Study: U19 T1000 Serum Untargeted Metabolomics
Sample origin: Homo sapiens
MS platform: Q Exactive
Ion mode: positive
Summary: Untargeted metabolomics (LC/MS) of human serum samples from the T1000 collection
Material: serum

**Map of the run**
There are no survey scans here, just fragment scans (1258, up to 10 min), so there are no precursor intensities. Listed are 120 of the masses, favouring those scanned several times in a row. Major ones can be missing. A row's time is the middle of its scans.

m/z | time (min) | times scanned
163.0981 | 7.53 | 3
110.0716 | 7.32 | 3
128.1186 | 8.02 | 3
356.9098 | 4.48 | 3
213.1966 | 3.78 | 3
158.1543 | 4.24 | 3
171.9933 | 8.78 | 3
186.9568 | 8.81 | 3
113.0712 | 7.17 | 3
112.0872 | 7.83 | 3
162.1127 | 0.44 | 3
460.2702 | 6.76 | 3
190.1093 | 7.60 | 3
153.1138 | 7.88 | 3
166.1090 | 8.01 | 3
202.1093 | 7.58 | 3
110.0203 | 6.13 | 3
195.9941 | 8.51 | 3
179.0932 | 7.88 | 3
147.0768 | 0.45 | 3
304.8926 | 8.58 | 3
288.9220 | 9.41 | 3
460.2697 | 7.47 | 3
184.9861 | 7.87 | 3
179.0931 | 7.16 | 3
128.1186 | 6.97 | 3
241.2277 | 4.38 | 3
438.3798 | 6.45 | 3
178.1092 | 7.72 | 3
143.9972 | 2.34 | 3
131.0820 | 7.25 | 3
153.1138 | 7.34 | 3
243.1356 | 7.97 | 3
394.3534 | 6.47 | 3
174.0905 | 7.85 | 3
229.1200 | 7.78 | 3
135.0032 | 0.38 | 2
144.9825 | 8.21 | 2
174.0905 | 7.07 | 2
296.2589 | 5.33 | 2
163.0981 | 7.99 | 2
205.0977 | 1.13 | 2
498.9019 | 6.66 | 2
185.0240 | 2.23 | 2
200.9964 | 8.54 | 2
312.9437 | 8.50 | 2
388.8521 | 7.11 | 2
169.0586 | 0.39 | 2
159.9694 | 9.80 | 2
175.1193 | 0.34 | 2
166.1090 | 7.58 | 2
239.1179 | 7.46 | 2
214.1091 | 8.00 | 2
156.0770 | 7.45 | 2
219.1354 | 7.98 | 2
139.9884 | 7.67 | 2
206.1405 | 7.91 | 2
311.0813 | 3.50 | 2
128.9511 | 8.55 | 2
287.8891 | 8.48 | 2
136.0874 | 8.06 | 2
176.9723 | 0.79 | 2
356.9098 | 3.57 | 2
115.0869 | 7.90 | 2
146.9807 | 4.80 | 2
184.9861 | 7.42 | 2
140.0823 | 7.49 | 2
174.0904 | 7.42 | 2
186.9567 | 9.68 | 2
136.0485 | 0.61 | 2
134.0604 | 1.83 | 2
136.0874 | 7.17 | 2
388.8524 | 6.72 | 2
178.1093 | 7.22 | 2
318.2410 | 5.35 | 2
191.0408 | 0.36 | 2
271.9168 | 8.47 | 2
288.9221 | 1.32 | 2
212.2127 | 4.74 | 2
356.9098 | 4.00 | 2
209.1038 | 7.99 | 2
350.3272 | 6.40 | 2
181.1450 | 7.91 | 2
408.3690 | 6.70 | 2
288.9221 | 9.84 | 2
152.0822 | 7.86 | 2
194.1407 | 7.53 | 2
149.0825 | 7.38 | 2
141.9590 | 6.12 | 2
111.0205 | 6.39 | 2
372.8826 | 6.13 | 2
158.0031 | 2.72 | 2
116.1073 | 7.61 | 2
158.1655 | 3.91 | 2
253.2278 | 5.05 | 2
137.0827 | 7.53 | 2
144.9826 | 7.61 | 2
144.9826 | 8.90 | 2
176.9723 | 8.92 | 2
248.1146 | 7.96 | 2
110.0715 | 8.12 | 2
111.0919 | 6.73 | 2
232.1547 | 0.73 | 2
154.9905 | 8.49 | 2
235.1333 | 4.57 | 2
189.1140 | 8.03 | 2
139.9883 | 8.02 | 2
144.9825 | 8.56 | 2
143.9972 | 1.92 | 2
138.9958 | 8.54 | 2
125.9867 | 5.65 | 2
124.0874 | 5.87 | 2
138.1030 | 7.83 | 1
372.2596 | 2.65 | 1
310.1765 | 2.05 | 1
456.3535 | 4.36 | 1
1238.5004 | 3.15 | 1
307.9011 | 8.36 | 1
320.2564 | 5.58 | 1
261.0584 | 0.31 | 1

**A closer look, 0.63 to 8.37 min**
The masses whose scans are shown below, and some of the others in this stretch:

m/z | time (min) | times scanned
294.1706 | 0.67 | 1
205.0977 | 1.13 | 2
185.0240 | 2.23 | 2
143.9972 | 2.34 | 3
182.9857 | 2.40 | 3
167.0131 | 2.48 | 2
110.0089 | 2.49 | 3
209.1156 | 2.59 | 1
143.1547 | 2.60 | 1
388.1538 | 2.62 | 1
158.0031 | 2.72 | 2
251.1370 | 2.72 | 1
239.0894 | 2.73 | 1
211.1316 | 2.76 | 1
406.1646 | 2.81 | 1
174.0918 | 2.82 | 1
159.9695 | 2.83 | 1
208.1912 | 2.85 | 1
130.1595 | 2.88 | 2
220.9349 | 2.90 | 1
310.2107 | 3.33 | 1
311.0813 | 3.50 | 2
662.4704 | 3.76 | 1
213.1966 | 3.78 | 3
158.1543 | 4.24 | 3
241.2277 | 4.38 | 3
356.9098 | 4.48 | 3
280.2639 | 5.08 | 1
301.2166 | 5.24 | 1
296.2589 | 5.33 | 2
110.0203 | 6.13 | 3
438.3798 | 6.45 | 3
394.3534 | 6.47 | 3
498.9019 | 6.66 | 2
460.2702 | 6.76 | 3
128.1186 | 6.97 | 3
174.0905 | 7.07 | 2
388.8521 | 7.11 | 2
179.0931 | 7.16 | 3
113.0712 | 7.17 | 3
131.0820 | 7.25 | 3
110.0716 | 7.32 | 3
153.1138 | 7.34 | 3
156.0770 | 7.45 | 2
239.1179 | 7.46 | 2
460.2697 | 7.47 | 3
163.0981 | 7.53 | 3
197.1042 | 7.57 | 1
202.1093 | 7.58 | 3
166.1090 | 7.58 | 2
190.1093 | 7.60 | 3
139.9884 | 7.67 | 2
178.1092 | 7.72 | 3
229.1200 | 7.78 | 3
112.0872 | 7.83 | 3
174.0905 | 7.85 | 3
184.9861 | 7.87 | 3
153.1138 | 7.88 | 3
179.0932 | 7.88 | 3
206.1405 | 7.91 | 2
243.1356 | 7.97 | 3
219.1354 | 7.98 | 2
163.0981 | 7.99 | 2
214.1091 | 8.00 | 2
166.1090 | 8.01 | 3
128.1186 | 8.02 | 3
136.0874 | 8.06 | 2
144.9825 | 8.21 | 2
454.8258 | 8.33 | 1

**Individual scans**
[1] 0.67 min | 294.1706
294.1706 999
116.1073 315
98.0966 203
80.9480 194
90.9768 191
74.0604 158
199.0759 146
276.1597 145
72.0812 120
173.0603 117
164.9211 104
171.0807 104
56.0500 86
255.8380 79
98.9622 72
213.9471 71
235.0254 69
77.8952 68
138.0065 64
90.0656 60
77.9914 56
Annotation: Composition C16H24NO4+; not identified further.

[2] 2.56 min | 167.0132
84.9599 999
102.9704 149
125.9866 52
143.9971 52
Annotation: Likely inorganic or metal-containing ion. Confidence 0.80.

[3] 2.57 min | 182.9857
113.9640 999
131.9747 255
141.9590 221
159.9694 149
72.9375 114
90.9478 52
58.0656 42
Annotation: Likely inorganic or metal-containing ion. Confidence 0.80.

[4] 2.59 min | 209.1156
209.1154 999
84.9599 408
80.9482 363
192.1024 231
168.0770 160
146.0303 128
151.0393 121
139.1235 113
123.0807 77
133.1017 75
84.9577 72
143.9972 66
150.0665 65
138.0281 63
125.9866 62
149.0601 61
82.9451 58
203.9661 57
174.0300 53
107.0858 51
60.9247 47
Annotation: Best ion formula, uncertain: C10H18NaO3+. The call may need more than this one scan. Some main peaks are unassigned, so the spectrum may be mixed.

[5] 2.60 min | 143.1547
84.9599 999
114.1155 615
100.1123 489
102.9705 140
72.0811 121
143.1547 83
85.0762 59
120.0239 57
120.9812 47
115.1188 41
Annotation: Ion C8H19N2+, likely [M+H]+ of C8H18N2; structure open. Confidence 0.75.
Assigned peaks:
m/z 72.0811 C4H10N+ loss of C4H9N
m/z 85.0762 C4H9N2+ loss of C4H10
m/z 100.1123 C6H14N+ loss of C2H5N
m/z 143.1547 C8H19N2+ precursor

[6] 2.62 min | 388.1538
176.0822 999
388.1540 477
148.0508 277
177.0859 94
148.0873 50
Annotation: Tentatively 4'-hydroxytrazodone, O=c1n(CCCN2CCN(c3ccc(O)c(Cl)c3)CC2)nc2ccccn12 (C19H22ClN5O2, [M+H]+). Confidence 0.62.
Ranked candidates for C19H22ClN5O2 [M+H]+:
4'-hydroxytrazodone, O=c1n(CCCN2CCN(c3ccc(O)c(Cl)c3)CC2)nc2ccccn12, p=0.62
O=c1n(CCC[N+]2([O-])CCN(c3cccc(Cl)c3)CC2)nc2ccccn12, p=0.04
none of these, p=0.34
Assigned peaks:
m/z 148.0508 C7H6N3O+
m/z 148.0873 C8H10N3+
m/z 176.0822 C9H10N3O+
m/z 388.1540 C19H23ClN5O2+ precursor

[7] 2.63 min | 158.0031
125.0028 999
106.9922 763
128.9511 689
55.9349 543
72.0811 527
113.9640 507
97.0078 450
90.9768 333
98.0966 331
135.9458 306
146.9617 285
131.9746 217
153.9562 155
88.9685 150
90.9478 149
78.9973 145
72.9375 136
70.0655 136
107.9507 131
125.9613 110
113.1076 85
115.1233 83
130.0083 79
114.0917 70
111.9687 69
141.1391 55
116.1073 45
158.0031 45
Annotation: Likely inorganic or metal-containing ion. This scan alone may not settle the call. Confidence 0.78.

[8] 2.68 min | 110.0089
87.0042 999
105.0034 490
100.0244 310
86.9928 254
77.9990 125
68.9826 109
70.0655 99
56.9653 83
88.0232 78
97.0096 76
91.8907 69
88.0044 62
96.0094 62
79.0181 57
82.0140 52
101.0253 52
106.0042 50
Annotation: Probably not a sample metabolite as such: magnesium adduct ion, MgC3H4NO2+. Confidence 0.94.

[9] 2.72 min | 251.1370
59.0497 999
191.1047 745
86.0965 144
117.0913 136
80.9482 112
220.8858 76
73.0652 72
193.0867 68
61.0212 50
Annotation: Fragments with one fitting formula: 117.0913 C6H13O2+, 86.0965 C5H12N+, 73.0652 C4H9O+, 59.0497 C3H7O+. Ranked ion formulas (unconfirmed): C11H20N2NaO3+ 0.09. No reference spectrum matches.

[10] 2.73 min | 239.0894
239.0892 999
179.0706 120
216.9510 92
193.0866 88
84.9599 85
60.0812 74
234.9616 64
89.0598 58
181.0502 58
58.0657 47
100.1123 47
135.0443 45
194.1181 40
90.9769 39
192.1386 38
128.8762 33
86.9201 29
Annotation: Composition C10H16NaO5+; not identified further. Another ion of the same compound would help confirm this.

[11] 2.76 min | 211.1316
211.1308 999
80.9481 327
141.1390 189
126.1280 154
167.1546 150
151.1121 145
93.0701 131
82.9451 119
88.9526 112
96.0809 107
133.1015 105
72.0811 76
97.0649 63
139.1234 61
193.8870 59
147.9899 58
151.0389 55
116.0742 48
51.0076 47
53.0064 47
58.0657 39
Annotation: Best ion formula, uncertain: C10H20NaO3+. This scan alone may not settle the call.

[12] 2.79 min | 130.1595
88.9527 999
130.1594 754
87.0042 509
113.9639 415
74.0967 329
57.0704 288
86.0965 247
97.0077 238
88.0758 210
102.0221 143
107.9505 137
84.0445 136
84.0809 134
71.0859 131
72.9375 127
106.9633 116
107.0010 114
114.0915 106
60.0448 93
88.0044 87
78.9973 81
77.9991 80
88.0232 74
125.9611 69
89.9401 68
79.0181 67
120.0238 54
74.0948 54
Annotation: Best ion formula, uncertain: C8H20N+. This scan alone may not settle the call. Some main peaks are unassigned, so the spectrum may be mixed.

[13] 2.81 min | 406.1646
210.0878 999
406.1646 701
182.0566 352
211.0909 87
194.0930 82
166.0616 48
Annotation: Best ion formula, uncertain: C19H25ClN5O3+. Confidence 0.57.
Assigned peaks:
m/z 166.0616 C7H8N3O2+
m/z 182.0566 C7H8N3O3+
m/z 194.0930 C9H12N3O2+
m/z 210.0878 C9H12N3O3+
m/z 406.1646 C19H25ClN5O3+ precursor

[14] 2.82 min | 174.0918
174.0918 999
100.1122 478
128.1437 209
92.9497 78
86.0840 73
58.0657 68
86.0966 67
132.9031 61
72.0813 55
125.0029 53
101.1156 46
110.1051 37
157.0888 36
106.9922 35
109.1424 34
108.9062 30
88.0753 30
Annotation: Best ion formula, uncertain: C11H12NO+. This scan alone may not settle the call.

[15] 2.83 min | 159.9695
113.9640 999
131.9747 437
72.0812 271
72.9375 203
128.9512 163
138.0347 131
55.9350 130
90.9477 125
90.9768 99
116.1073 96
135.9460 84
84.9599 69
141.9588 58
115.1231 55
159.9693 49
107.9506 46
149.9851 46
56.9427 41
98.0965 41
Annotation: Likely inorganic or metal-containing ion. Confidence 0.80.

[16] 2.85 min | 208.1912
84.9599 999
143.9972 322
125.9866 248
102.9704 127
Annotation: Best ion formula, uncertain: C10H26NO3+. The call may need more than this one scan. Some main peaks are unassigned, so the spectrum may be mixed.

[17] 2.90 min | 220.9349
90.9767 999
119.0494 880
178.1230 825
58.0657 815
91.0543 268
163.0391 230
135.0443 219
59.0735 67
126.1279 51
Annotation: Formula: undetermined. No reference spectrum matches.

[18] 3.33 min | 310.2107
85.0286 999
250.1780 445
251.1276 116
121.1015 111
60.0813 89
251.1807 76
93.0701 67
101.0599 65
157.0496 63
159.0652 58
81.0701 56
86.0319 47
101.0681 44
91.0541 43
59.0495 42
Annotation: Fragments with one fitting formula: 101.0599 C5H9O2+, 93.0701 C7H9+, 85.0286 C4H5O2+, 81.0701 C6H9+, 60.0813 C3H10N+. Formula: undetermined. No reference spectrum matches.

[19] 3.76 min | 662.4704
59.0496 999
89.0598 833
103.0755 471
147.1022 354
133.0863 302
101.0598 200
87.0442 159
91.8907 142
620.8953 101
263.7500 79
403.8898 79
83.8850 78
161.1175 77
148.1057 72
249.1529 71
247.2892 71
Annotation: Best ion formula, uncertain: C31H68NO13+. Confidence 0.81.
Ranked candidates for C31H64O13 [M+NH4]+:
CCCCCCOCCOCCOCCOCCOCCOCCOCCOCCOCCOCCOCCOCCOC, p=0.49
none of these, p=0.51
Assigned peaks:
m/z 59.0496 C3H7O+
m/z 87.0442 C4H7O2+
m/z 89.0598 C4H9O2+
m/z 101.0598 C5H9O2+
m/z 103.0755 C5H11O2+
m/z 133.0863 C6H13O3+
m/z 147.1022 C7H15O3+
m/z 161.1175 C8H17O3+

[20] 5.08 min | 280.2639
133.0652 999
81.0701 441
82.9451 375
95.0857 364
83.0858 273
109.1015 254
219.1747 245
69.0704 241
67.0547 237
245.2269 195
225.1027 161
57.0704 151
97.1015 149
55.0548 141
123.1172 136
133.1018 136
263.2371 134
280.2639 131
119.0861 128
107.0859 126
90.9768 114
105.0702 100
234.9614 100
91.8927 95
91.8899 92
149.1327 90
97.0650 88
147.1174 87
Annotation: Composition C18H34NO+; not identified further. Confidence 1.00.
Assigned peaks:
m/z 55.0548 C4H7+
m/z 57.0704 C4H9+
m/z 67.0547 C5H7+
m/z 69.0704 C5H9+
m/z 81.0701 C6H9+
m/z 83.0858 C6H11+
m/z 95.0857 C7H11+
m/z 97.0650 C6H9O+
m/z 97.1015 C7H13+
m/z 105.0702 C8H9+
m/z 107.0859 C8H11+
m/z 109.1015 C8H13+
m/z 119.0861 C9H11+
m/z 123.1172 C9H15+
m/z 133.1018 C10H13+
m/z 147.1174 C11H15+
m/z 149.1327 C11H17+
m/z 245.2269 C18H29+ loss of H2O + NH3
m/z 263.2371 C18H31O+ loss of NH3
m/z 280.2639 C18H34NO+ precursor

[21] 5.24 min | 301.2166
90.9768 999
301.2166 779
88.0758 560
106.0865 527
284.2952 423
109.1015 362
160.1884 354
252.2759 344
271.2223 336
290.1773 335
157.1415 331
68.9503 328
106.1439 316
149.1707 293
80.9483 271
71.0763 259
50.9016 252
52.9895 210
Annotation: Composition C20H29O2+; not identified further. This scan alone may not settle the call. Some main peaks are unassigned, so the spectrum may be mixed.

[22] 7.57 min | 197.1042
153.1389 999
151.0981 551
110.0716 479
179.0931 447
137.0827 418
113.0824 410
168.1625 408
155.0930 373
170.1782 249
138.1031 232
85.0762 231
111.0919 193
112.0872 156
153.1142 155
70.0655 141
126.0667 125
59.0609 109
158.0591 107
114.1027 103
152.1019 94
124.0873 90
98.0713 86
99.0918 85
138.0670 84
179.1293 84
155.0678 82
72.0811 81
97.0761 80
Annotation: Best ion formula, uncertain: C8H13N4O2+. Confidence 0.78.
Assigned peaks:
m/z 59.0609 C2H7N2+
m/z 70.0655 C4H8N+
m/z 72.0811 C4H10N+
m/z 85.0762 C4H9N2+
m/z 97.0761 C5H9N2+
m/z 98.0713 C4H8N3+ loss of C4H5NO2
m/z 99.0918 C5H11N2+ loss of C3H2N2O2
m/z 110.0716 C5H8N3+ loss of C3H5NO2
m/z 111.0919 C6H11N2+ loss of C2H2N2O2
m/z 112.0872 C5H10N3+ loss of C3H3NO2
m/z 113.0824 C4H9N4+ loss of C4H4O2
m/z 114.1027 C5H12N3+ loss of C3HNO2
m/z 124.0873 C6H10N3+ loss of C2H3NO2
m/z 126.0667 C5H8N3O+ loss of C3H5NO
m/z 137.0827 C6H9N4+ loss of C2H4O2
m/z 138.0670 C6H8N3O+ loss of C2H5NO
m/z 138.1031 C7H12N3+ loss of CHNO2
m/z 151.0981 C7H11N4+ loss of CH2O2
m/z 153.1142 C7H13N4+ loss of CO2
m/z 155.0930 C6H11N4O+ loss of C2H2O
m/z 179.0931 C8H11N4O+ loss of H2O

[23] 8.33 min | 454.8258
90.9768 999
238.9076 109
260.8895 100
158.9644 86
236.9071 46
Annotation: Likely inorganic or metal-containing ion. Confidence 0.80.

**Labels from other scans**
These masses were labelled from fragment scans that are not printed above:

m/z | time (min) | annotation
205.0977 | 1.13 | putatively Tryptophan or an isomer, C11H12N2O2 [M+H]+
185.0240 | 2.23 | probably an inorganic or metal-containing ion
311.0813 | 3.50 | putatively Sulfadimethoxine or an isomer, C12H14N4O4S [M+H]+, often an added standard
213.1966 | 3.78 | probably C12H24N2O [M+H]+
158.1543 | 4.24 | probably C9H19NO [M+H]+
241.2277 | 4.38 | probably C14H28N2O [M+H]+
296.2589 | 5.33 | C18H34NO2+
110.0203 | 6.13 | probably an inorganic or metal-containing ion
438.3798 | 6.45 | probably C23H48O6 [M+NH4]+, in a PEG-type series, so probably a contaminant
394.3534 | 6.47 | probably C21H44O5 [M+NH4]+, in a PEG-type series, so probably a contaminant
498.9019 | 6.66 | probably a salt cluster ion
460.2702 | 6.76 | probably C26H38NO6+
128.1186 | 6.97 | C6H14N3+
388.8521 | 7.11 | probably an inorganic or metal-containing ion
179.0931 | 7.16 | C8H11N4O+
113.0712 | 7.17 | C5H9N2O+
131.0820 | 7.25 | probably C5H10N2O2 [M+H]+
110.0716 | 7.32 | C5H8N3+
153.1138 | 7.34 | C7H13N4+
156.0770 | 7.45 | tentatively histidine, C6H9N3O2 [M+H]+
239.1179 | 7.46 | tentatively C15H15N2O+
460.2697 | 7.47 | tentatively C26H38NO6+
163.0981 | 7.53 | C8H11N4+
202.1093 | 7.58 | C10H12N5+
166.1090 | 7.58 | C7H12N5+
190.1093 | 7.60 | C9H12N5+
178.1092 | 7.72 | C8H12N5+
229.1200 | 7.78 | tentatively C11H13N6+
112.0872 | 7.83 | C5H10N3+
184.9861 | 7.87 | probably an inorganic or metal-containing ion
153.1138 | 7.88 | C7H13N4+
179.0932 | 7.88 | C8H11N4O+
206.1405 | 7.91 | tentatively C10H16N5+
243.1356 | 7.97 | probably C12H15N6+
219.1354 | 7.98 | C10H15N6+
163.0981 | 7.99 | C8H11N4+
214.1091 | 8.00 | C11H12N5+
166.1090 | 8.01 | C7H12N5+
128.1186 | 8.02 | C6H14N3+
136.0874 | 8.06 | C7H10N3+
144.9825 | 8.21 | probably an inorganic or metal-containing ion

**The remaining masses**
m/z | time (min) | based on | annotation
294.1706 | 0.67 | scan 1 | probably C16H24NO4+
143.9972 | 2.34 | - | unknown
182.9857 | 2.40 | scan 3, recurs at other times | probably an inorganic or metal-containing ion (perhaps background, or a peak's tail)
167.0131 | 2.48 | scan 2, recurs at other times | probably an inorganic or metal-containing ion (perhaps background, or a peak's tail)
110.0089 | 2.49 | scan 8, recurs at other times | probably a magnesium adduct ion (perhaps background, or a peak's tail)
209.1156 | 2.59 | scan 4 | tentatively C10H18NaO3+ (the spectrum may be mixed)
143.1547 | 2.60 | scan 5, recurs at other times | probably C8H18N2 [M+H]+ (perhaps background, or a peak's tail)
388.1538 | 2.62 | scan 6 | tentatively 4'-hydroxytrazodone, C19H22ClN5O2 [M+H]+
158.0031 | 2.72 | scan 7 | probably an inorganic or metal-containing ion
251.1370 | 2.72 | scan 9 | unknown
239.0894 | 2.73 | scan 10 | probably C10H16NaO5+
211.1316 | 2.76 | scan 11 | tentatively C10H20NaO3+
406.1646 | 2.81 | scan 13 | tentatively C19H25ClN5O3+
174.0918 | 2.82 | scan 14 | tentatively C11H12NO+
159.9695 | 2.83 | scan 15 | probably an inorganic or metal-containing ion
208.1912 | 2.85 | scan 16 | tentatively C10H26NO3+ (the spectrum may be mixed)
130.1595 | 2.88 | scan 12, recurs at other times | tentatively C8H20N+ (the spectrum may be mixed) (perhaps background, or a peak's tail)
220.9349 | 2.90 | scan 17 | unknown
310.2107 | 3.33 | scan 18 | unknown
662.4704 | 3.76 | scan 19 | tentatively C31H68NO13+
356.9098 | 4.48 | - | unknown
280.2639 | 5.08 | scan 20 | C18H34NO+
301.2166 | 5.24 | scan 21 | probably C20H29O2+ (the spectrum may be mixed)
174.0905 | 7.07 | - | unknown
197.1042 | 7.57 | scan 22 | tentatively C8H13N4O2+
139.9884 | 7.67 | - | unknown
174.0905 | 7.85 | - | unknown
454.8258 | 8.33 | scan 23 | probably an inorganic or metal-containing ion